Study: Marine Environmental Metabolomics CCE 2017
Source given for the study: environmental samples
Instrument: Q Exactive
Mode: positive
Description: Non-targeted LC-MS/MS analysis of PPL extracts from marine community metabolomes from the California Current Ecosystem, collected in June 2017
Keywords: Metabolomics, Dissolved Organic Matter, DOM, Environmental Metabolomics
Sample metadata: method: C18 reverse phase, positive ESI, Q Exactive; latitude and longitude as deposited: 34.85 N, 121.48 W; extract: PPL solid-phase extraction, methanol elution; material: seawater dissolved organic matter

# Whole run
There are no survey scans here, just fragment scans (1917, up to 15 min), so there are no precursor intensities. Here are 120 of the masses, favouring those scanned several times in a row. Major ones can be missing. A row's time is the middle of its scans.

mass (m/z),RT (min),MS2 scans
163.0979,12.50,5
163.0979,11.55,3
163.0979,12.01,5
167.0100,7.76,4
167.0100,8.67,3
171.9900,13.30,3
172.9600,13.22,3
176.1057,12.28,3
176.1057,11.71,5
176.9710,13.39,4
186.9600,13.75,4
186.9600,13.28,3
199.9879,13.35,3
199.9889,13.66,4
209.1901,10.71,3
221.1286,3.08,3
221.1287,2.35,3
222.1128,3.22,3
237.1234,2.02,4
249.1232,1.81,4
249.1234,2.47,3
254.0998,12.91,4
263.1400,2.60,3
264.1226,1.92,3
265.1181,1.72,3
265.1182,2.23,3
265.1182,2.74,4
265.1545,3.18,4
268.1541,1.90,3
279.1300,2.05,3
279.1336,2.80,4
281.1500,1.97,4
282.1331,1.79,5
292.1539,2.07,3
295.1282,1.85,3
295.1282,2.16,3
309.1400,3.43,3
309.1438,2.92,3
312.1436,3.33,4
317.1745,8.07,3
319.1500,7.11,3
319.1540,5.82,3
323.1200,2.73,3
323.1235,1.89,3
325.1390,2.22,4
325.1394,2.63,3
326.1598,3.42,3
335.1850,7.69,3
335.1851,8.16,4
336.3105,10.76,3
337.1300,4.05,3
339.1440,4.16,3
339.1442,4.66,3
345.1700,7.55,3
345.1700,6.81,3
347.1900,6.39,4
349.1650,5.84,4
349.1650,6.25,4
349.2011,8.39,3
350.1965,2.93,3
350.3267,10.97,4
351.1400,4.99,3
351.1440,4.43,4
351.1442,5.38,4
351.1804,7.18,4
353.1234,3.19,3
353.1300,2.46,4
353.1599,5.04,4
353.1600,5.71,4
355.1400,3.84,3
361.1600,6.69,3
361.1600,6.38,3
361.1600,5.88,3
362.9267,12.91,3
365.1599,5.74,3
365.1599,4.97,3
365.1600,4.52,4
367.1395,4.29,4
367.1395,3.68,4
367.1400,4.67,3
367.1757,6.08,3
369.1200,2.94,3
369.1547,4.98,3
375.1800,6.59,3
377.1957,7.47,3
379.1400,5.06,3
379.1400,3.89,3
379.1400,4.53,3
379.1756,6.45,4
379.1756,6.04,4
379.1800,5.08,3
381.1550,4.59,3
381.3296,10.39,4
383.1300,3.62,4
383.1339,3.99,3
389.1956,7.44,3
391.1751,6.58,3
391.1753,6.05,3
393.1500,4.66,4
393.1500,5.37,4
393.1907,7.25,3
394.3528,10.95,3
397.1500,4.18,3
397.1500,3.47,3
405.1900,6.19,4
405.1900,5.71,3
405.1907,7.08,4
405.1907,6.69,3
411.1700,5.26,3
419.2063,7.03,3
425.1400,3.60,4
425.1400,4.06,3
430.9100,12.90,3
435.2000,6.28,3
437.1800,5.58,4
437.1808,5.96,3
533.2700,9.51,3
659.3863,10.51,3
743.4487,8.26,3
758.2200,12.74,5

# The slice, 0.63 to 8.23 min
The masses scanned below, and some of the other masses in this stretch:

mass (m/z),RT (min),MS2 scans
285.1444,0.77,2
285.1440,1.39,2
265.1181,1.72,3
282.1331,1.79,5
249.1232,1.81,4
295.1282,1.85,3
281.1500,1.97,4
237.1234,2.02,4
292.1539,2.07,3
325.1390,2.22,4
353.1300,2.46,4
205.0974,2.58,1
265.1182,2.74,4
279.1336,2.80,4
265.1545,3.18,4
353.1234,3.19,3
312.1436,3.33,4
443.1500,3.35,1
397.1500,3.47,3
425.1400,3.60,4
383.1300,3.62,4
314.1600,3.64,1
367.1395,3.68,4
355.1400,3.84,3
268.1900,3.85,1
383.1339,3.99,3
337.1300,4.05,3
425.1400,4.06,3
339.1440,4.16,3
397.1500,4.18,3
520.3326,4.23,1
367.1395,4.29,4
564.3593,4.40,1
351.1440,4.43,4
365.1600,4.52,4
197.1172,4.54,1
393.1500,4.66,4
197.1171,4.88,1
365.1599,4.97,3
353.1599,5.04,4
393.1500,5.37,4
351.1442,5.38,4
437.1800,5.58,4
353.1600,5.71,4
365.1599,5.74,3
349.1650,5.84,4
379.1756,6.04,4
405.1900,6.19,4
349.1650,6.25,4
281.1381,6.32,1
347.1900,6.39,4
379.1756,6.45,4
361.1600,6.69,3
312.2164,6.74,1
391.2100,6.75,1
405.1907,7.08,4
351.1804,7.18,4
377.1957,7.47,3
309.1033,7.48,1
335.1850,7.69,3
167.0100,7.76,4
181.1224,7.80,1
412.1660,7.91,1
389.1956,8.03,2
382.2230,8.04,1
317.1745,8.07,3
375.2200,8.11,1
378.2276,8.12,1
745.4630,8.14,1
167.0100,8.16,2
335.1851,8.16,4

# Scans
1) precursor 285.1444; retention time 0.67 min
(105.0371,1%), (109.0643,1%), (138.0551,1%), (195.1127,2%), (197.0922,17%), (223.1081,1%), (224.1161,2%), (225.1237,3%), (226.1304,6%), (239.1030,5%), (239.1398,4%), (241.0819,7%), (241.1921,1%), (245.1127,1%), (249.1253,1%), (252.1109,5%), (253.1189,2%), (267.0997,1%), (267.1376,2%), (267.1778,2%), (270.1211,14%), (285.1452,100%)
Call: [M+H]+ of C13H20N2O5; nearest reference CCC=NC1=C(OC)C(=NCC(=O)O)CC(O)(CO)C1, or a close isomer. Could also be Palythene (CC=CNC1=C(OC)C(=NCC(=O)O)CC(O)(CO)C1).
Peaks: 285.1452 = precursor; 270.1211 = C12H18N2O5+•; 241.0819 = C10H13N2O5+ loss of C3H8; 239.1398 = C12H19N2O3+ loss of CH2O2; 239.1030 = C11H15N2O4+ loss of C2H6O; 225.1237 = C11H17N2O3+ loss of C2H4O2; 197.0922 = C9H13N2O3+ loss of C4H8O2; 195.1127 = C10H15N2O2+ loss of C3H6O3; 138.0551 = C7H8NO2+

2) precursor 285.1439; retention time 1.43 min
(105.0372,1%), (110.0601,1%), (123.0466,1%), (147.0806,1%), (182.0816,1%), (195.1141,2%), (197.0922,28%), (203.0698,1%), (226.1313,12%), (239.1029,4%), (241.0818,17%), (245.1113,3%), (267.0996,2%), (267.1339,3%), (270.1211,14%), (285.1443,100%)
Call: C13H20N2O5, seen as [M+H]+. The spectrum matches Palythene, CC=CNC1=C(OC)C(=NCC(=O)O)CC(O)(CO)C1 (MSI level 2). Ambiguous: CCC=NC1=C(OC)C(=NCC(=O)O)CC(O)(CO)C1 fits too.
Peaks: 285.1443 = precursor; 270.1211 = C12H18N2O5+•; 267.1339 = C13H19N2O4+ loss of H2O; 241.0818 = C10H13N2O5+ loss of C3H8; 239.1029 = C11H15N2O4+ loss of C2H6O; 226.1313 = C11H18N2O3+•; 197.0922 = C9H13N2O3+ loss of C4H8O2

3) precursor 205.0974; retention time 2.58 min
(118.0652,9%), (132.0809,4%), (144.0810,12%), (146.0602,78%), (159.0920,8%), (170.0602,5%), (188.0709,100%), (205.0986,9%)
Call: Neutral formula C11H12N2O2 ([M+H]+); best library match Tryptophan, SMILES NC(Cc1c[nH]c2ccccc12)C(=O)O. The spectrum does not separate it from O=C(O)CNCc1c[nH]c2ccccc12.
Peaks: 205.0986 = precursor; 188.0709 = C11H10NO2+ loss of NH3; 170.0602 = C11H8NO+ loss of H2O + NH3; 159.0920 = C10H11N2+ loss of CH2O2; 146.0602 = C9H8NO+ loss of C2H5NO; 144.0810 = C10H10N+ loss of CH3NO2; 132.0809 = C9H10N+ loss of C2H3NO2; 118.0652 = C8H8N+ loss of C3H5NO2

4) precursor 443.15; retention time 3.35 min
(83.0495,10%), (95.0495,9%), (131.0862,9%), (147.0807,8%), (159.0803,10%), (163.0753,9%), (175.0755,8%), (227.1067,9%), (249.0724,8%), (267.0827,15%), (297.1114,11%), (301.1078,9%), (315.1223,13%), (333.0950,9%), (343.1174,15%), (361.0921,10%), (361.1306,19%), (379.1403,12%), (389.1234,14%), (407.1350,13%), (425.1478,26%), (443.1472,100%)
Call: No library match. No formula scored well. Low-mass fragments fit 131.0862 C10H11+, 95.0495 C6H7O+, 83.0495 C5H7O+.

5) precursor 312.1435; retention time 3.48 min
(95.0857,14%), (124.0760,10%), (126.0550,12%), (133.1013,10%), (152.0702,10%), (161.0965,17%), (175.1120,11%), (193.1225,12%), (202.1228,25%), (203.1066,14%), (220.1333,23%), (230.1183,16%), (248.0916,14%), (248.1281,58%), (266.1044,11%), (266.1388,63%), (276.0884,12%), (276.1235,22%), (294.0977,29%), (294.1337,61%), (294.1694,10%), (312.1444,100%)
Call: Level 3: C15H21NO6 | [M+H]+ | 3-Pyrrolidineacetic acid, 2-carboxy-4-[(1Z,3E,5R)-5-carboxy-1-methyl-1,3-hexadien-1-yl]-, (2S,3S,4S)- or isomer | CC(=CC=CC(C)C(=O)O)C1CNC(C(=O)O)C1CC(=O)O.
Peaks: 312.1444 = precursor; 294.1337 = C15H20NO5+ loss of H2O; 276.1235 = C15H18NO4+ loss of 2 H2O; 266.1388 = C14H20NO4+ loss of CH2O2; 248.1281 = C14H18NO3+ loss of CH2O2 + H2O; 230.1183 = C14H16NO2+; 220.1333 = C13H18NO2+ loss of C2H4O4; 203.1066 = C13H15O2+; 202.1228 = C13H16NO+; 193.1225 = C12H17O2+; 175.1120 = C12H15O+; 161.0965 = C11H13O+; 152.0702 = C8H10NO2+; 126.0550 = C6H8NO2+; 95.0857 = C7H11+

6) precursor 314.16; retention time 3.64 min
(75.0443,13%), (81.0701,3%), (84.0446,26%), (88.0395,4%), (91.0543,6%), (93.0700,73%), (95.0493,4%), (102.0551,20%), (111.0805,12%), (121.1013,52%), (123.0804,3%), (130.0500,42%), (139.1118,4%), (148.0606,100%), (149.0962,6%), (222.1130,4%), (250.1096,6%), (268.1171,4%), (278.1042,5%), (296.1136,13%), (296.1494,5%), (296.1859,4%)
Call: [M+H]+ of C15H23NO6; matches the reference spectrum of CC(=CCNC(CCC(=O)O)C(=O)O)CCC=C(C)C(=O)O.
Peaks: 149.0962 = C10H13O+; 148.0606 = C5H10NO4+ from *NC(CCC(=O)O)C(=O)O; 139.1118 = C9H15O+; 130.0500 = C5H8NO3+; 123.0804 = C8H11O+; 121.1013 = C9H13+; 111.0805 = C7H11O+; 102.0551 = C4H8NO2+; 95.0493 = C6H7O+; 93.0700 = C7H9+; 91.0543 = C7H7+; 84.0446 = C4H6NO+; 81.0701 = C6H9+; 75.0443 = C3H7O2+

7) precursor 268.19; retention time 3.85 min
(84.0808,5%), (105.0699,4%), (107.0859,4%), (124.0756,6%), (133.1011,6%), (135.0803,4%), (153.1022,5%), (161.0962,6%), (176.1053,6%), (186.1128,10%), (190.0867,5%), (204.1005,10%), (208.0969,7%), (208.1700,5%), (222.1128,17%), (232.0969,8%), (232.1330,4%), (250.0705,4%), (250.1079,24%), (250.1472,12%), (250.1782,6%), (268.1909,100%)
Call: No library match. No formula scored well. Low-mass fragments fit 107.0859 C8H11+, 105.0699 C8H9+, 84.0808 C5H10N+. Possible markers: 84.0808 (lysine or pipecolate immonium).

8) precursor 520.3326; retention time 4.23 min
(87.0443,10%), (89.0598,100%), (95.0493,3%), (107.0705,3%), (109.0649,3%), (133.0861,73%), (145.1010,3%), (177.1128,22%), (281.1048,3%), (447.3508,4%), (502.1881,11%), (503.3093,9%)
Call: Tentative: undecaethylene glycol (C22H46O12, [M+NH4]+), OCCOCCOCCOCCOCCOCCOCCOCCOCCOCCOCCO, or a close isomer.
Peaks: 177.1128 = C8H17O4+; 89.0598 = C4H9O2+; 87.0443 = C4H7O2+

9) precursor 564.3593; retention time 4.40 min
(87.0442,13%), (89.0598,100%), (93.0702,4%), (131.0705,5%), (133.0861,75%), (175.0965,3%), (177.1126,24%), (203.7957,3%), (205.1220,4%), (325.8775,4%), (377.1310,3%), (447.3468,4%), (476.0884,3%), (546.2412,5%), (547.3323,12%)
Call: Tentative: dodecaethylene glycol (C24H50O13, [M+NH4]+), OCCOCCOCCOCCOCCOCCOCCOCCOCCOCCOCCOCCO, or a close isomer.
Peaks: 547.3323 = C24H51O13+ loss of NH3; 177.1126 = C8H17O4+; 175.0965 = C8H15O4+; 131.0705 = C6H11O3+; 89.0598 = C4H9O2+; 87.0442 = C4H7O2+

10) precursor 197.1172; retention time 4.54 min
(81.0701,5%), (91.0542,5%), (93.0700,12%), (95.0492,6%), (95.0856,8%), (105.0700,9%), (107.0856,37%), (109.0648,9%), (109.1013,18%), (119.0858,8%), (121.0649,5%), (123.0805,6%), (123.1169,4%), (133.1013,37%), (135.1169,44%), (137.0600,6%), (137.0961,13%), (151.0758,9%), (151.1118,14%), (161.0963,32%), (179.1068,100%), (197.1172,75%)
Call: [M+H]+, C11H16O3, CC1(C)CC(O)CC2(C)OC(=O)C=C12, Loliolide [level 2].
Peaks: 197.1172 = precursor; 179.1068 = C11H15O2+ loss of H2O; 161.0963 = C11H13O+ loss of 2 H2O; 151.1118 = C10H15O+ loss of CH2O2; 151.0758 = C9H11O2+ loss of C2H6O; 137.0961 = C9H13O+ loss of C2H4O2; 137.0600 = C8H9O2+ loss of C3H8O; 135.1169 = C10H15+ loss of CH2O3; 123.1169 = C9H15+ loss of C2H2O3; 123.0805 = C8H11O+ loss of C3H6O2; 121.0649 = C8H9O+ loss of C3H8O2; 119.0858 = C9H11+ loss of C2H6O3; 109.1013 = C8H13+ loss of C3H4O3; 109.0648 = C7H9O+ loss of C4H8O2; 107.0856 = C8H11+ loss of C3H6O3; 105.0700 = C8H9+ loss of C3H8O3; 95.0856 = C7H11+; 95.0492 = C6H7O+; 93.0700 = C7H9+; 91.0542 = C7H7+; 81.0701 = C6H9+

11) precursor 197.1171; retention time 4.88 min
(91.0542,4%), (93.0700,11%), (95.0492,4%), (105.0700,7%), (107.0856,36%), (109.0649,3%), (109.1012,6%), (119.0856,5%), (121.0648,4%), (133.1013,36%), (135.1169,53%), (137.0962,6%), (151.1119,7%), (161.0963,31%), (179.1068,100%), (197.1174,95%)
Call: Level 2: Loliolide | C11H16O3 | [M+H]+ | CC1(C)CC(O)CC2(C)OC(=O)C=C12.
Peaks: 197.1174 = precursor; 179.1068 = C11H15O2+ loss of H2O; 161.0963 = C11H13O+ loss of 2 H2O; 151.1119 = C10H15O+ loss of CH2O2; 137.0962 = C9H13O+ loss of C2H4O2; 135.1169 = C10H15+ loss of CH2O3; 121.0648 = C8H9O+ loss of C3H8O2; 119.0856 = C9H11+ loss of C2H6O3; 109.1012 = C8H13+ loss of C3H4O3; 109.0649 = C7H9O+ loss of C4H8O2; 107.0856 = C8H11+ loss of C3H6O3; 105.0700 = C8H9+ loss of C3H8O3; 95.0492 = C6H7O+; 93.0700 = C7H9+; 91.0542 = C7H7+

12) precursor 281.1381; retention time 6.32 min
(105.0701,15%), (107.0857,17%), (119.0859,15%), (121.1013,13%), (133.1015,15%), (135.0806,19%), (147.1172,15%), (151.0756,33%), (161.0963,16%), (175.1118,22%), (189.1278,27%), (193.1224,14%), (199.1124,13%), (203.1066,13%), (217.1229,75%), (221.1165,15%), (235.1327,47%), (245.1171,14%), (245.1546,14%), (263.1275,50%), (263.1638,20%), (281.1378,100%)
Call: [M+H]+ of C15H20O5; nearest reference CC1C(=O)OC2C1CCC1(C)C(=O)C(=O)C(O)C(C)C21, or a close isomer.
Peaks: 281.1378 = precursor; 263.1275 = C15H19O4+ loss of H2O; 245.1171 = C15H17O3+ loss of 2 H2O; 235.1327 = C14H19O3+ loss of CH2O2; 217.1229 = C14H17O2+ loss of CH2O2 + H2O; 199.1124 = C14H15O+; 189.1278 = C13H17O+ loss of C2H4O4; 175.1118 = C12H15O+; 161.0963 = C11H13O+; 147.1172 = C11H15+; 135.0806 = C9H11O+; 121.1013 = C9H13+; 119.0859 = C9H11+; 107.0857 = C8H11+; 105.0701 = C8H9+

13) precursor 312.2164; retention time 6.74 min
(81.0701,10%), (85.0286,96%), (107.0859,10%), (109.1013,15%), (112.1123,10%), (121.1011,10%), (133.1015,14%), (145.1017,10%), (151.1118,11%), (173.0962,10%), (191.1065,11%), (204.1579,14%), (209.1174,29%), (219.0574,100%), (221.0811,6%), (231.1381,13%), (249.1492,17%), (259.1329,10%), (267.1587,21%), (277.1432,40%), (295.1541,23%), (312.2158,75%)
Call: Level 3: CAR 10:2 | C17H29NO4 | [M+H]+.
Peaks: 312.2158 = precursor; 267.1587 = C15H23O4+ loss of C2H7N; 249.1492 = C15H21O3+; 231.1381 = C15H19O2+; 209.1174 = C12H17O3+; 151.1118 = C10H15O+; 121.1011 = C9H13+; 112.1123 = C7H14N+; 109.1013 = C8H13+; 107.0859 = C8H11+; 85.0286 = C4H5O2+; 81.0701 = C6H9+

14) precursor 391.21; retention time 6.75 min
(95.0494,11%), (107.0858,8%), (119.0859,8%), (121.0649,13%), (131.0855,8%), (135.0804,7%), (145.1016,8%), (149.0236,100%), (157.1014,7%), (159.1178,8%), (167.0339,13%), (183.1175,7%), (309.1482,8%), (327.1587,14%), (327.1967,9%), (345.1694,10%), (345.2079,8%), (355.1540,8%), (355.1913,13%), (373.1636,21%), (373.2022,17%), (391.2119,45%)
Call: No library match. No formula scored well. Low-mass fragments fit 135.0804 C9H11O+, 131.0855 C10H11+, 121.0649 C8H9O+, 119.0859 C9H11+, 107.0858 C8H11+, 95.0494 C6H7O+.

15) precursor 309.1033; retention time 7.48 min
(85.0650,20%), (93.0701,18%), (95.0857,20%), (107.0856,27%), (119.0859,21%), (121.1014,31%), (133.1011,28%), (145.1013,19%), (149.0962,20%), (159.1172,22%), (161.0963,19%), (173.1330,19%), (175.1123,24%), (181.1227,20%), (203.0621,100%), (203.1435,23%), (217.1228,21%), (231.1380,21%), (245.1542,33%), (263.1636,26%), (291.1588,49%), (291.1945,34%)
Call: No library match. No formula scored well. Low-mass fragments fit 119.0859 C9H11+, 107.0856 C8H11+, 95.0857 C7H11+, 93.0701 C7H9+, 85.0650 C5H9O+.

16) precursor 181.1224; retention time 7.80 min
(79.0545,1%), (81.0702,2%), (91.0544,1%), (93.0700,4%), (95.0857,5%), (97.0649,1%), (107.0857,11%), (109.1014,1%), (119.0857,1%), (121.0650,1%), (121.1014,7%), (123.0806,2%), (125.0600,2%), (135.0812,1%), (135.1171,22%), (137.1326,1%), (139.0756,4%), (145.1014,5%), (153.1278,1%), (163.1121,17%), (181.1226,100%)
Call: Dihydroactinidiolide, C11H16O2, [M+H]+, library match (level 2). SMILES CC1(C)CCCC2(C)OC(=O)C=C12.
Peaks: 181.1226 = precursor; 163.1121 = C11H15O+ loss of H2O; 153.1278 = C10H17O+ loss of CO; 139.0756 = C8H11O2+ loss of C3H6; 137.1326 = C10H17+ loss of CO2; 135.1171 = C10H15+ loss of CH2O2; 125.0600 = C7H9O2+ loss of C4H8; 123.0806 = C8H11O+ loss of C3H6O; 121.1014 = C9H13+ loss of C2H4O2; 121.0650 = C8H9O+ loss of C3H8O; 119.0857 = C9H11+ loss of C2H6O2; 109.1014 = C8H13+ loss of C3H4O2; 107.0857 = C8H11+ loss of C3H6O2; 97.0649 = C6H9O+ loss of C5H8O; 95.0857 = C7H11+ loss of C4H6O2; 93.0700 = C7H9+ loss of C4H8O2; 91.0544 = C7H7+ loss of C4H10O2; 81.0702 = C6H9+; 79.0545 = C6H7+

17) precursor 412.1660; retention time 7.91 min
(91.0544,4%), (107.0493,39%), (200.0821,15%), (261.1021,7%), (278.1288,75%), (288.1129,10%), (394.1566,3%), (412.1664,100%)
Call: [M+H]+ of Coelenteramide (C25H21N3O3); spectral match. O=C(Cc1ccc(O)cc1)Nc1ncc(-c2ccc(O)cc2)nc1Cc1ccccc1.
Peaks: 412.1664 = precursor; 394.1566 = C25H20N3O2+ loss of H2O; 288.1129 = C18H14N3O+; 278.1288 = C17H16N3O+ from *Nc1ncc(-c2ccc(O)cc2)nc1Cc1ccccc1; 261.1021 = C17H13N2O+ from *c1ncc(-c2ccc(O)cc2)nc1Cc1ccccc1; 200.0821 = C11H10N3O+; 107.0493 = C7H7O+ hydroxybenzyl; 91.0544 = C7H7+ benzyl/tropylium

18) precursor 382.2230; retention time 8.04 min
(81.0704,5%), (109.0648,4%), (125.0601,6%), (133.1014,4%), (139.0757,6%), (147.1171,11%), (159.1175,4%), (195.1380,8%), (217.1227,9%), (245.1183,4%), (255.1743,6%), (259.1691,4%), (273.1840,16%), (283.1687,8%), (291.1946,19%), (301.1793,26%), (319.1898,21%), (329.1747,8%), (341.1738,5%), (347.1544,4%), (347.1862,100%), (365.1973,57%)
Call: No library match. No formula scored well. Low-mass fragments fit 147.1171 C11H15+, 125.0601 C7H9O2+.

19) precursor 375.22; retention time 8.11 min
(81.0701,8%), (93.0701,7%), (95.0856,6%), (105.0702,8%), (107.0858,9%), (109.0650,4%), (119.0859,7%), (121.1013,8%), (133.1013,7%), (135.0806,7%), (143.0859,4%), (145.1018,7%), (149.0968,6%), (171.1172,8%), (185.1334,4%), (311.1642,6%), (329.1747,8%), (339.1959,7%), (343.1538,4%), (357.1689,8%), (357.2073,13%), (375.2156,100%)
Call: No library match. No formula scored well. Low-mass fragments fit 171.1172 C13H15+, 149.0968 C10H13O+, 143.0859 C11H11+, 135.0806 C9H11O+, 121.1013 C9H13+, 119.0859 C9H11+, 109.0650 C7H9O+, 107.0858 C8H11+, 105.0702 C8H9+, 95.0856 C7H11+, 93.0701 C7H9+, 81.0701 C6H9+.

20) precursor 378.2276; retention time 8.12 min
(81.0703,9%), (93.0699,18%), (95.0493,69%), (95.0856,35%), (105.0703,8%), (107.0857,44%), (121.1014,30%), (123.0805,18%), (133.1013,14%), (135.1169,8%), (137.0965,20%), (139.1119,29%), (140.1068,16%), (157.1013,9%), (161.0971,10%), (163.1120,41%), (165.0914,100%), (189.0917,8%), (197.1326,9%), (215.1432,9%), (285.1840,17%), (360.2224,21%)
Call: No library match. No formula scored well. Low-mass fragments fit 163.1120 C11H15O+, 139.1119 C9H15O+, 137.0965 C9H13O+, 135.1169 C10H15+, 123.0805 C8H11O+, 121.1014 C9H13+, 107.0857 C8H11+, 105.0703 C8H9+, 95.0856 C7H11+, 95.0493 C6H7O+, 93.0699 C7H9+, 81.0703 C6H9+.

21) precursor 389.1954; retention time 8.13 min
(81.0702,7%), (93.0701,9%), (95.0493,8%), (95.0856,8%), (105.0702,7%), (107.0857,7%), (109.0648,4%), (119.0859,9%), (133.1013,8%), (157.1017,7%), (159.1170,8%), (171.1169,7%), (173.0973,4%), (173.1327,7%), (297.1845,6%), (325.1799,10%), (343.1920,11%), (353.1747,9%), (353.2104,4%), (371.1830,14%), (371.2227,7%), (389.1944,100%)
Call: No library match. No formula scored well. Low-mass fragments fit 173.1327 C13H17+, 171.1169 C13H15+, 119.0859 C9H11+, 109.0648 C7H9O+, 107.0857 C8H11+, 105.0702 C8H9+, 95.0856 C7H11+, 95.0493 C6H7O+, 93.0701 C7H9+, 81.0702 C6H9+.

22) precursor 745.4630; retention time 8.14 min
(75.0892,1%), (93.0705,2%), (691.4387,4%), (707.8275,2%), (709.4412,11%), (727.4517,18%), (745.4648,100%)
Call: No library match. No formula scored well. Low-mass fragments fit 93.0705 C7H9+.

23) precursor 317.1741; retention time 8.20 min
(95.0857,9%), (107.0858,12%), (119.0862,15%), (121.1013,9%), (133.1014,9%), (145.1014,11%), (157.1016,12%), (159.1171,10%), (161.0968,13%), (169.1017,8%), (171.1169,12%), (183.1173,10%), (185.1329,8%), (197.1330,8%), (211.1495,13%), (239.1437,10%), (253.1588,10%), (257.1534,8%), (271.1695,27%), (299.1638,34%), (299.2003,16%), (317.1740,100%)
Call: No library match. No formula scored well. Low-mass fragments fit 171.1169 C13H15+, 169.1017 C13H13+, 121.1013 C9H13+, 119.0862 C9H11+, 107.0858 C8H11+, 95.0857 C7H11+.

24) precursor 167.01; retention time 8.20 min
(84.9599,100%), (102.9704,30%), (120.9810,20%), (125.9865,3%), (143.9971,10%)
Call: Probably not a sample metabolite as such: calcium adduct ion, CaC3H8N2O2Na+. Confidence 0.86.

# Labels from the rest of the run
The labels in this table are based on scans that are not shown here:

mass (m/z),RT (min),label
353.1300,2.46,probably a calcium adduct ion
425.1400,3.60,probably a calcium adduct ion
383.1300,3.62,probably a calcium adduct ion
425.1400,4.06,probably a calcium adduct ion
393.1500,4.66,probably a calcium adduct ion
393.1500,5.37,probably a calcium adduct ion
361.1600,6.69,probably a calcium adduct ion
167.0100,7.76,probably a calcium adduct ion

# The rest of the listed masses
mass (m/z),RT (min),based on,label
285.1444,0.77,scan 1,"tentatively CCC=NC1=C(OC)C(=NCC(=O)O)CC(O)(CO)C1 or an isomer, C13H20N2O5 [M+H]+"
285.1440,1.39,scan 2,"putatively Palythene or an isomer, C13H20N2O5 [M+H]+"
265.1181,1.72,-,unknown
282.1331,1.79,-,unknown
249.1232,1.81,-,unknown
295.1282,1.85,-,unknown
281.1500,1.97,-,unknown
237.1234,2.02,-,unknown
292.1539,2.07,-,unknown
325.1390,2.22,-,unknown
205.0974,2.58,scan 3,"putatively Tryptophan or an isomer, C11H12N2O2 [M+H]+"
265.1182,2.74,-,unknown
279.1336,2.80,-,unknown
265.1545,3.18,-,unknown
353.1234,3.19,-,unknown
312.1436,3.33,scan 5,"tentatively 3-Pyrrolidineacetic acid, 2-carboxy-4-[(1Z,3E,5R)-5-carboxy-1-methyl-1,3-hexadien-1-yl]-, (2S,3S,4S)- or an isomer, C15H21NO6 [M+H]+"
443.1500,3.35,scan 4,unknown
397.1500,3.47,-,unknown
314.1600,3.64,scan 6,"putatively CC(=CCNC(CCC(=O)O)C(=O)O)CCC=C(C)C(=O)O, C15H23NO6 [M+H]+"
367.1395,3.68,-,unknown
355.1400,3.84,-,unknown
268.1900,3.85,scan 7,unknown
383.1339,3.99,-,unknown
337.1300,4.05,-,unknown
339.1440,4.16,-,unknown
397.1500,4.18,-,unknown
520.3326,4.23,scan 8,"tentatively undecaethylene glycol or an isomer, C22H46O12 [M+NH4]+, usually a lab contaminant"
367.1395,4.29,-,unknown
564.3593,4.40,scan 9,"tentatively dodecaethylene glycol or an isomer, C24H50O13 [M+NH4]+, usually a lab contaminant"
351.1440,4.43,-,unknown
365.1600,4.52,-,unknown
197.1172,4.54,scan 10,"putatively Loliolide, C11H16O3 [M+H]+"
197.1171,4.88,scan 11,"putatively Loliolide, C11H16O3 [M+H]+"
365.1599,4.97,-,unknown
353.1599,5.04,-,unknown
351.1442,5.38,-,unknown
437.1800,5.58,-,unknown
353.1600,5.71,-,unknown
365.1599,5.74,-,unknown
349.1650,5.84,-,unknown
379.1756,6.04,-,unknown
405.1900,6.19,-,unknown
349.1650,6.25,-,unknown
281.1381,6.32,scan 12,"tentatively CC1C(=O)OC2C1CCC1(C)C(=O)C(=O)C(O)C(C)C21 or an isomer, C15H20O5 [M+H]+"
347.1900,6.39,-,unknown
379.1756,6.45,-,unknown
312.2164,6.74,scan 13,"CAR 10:2, C17H29NO4 [M+H]+"
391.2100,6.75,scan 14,unknown
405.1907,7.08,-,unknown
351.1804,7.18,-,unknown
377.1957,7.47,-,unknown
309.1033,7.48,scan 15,unknown
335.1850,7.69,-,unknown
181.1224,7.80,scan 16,"putatively Dihydroactinidiolide, C11H16O2 [M+H]+"
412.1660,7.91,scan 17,"putatively Coelenteramide, C25H21N3O3 [M+H]+"
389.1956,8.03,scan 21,unknown
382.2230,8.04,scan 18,unknown
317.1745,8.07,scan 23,unknown
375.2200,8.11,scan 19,unknown
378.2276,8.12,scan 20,unknown
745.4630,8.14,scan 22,unknown
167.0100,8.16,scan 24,probably a calcium adduct ion
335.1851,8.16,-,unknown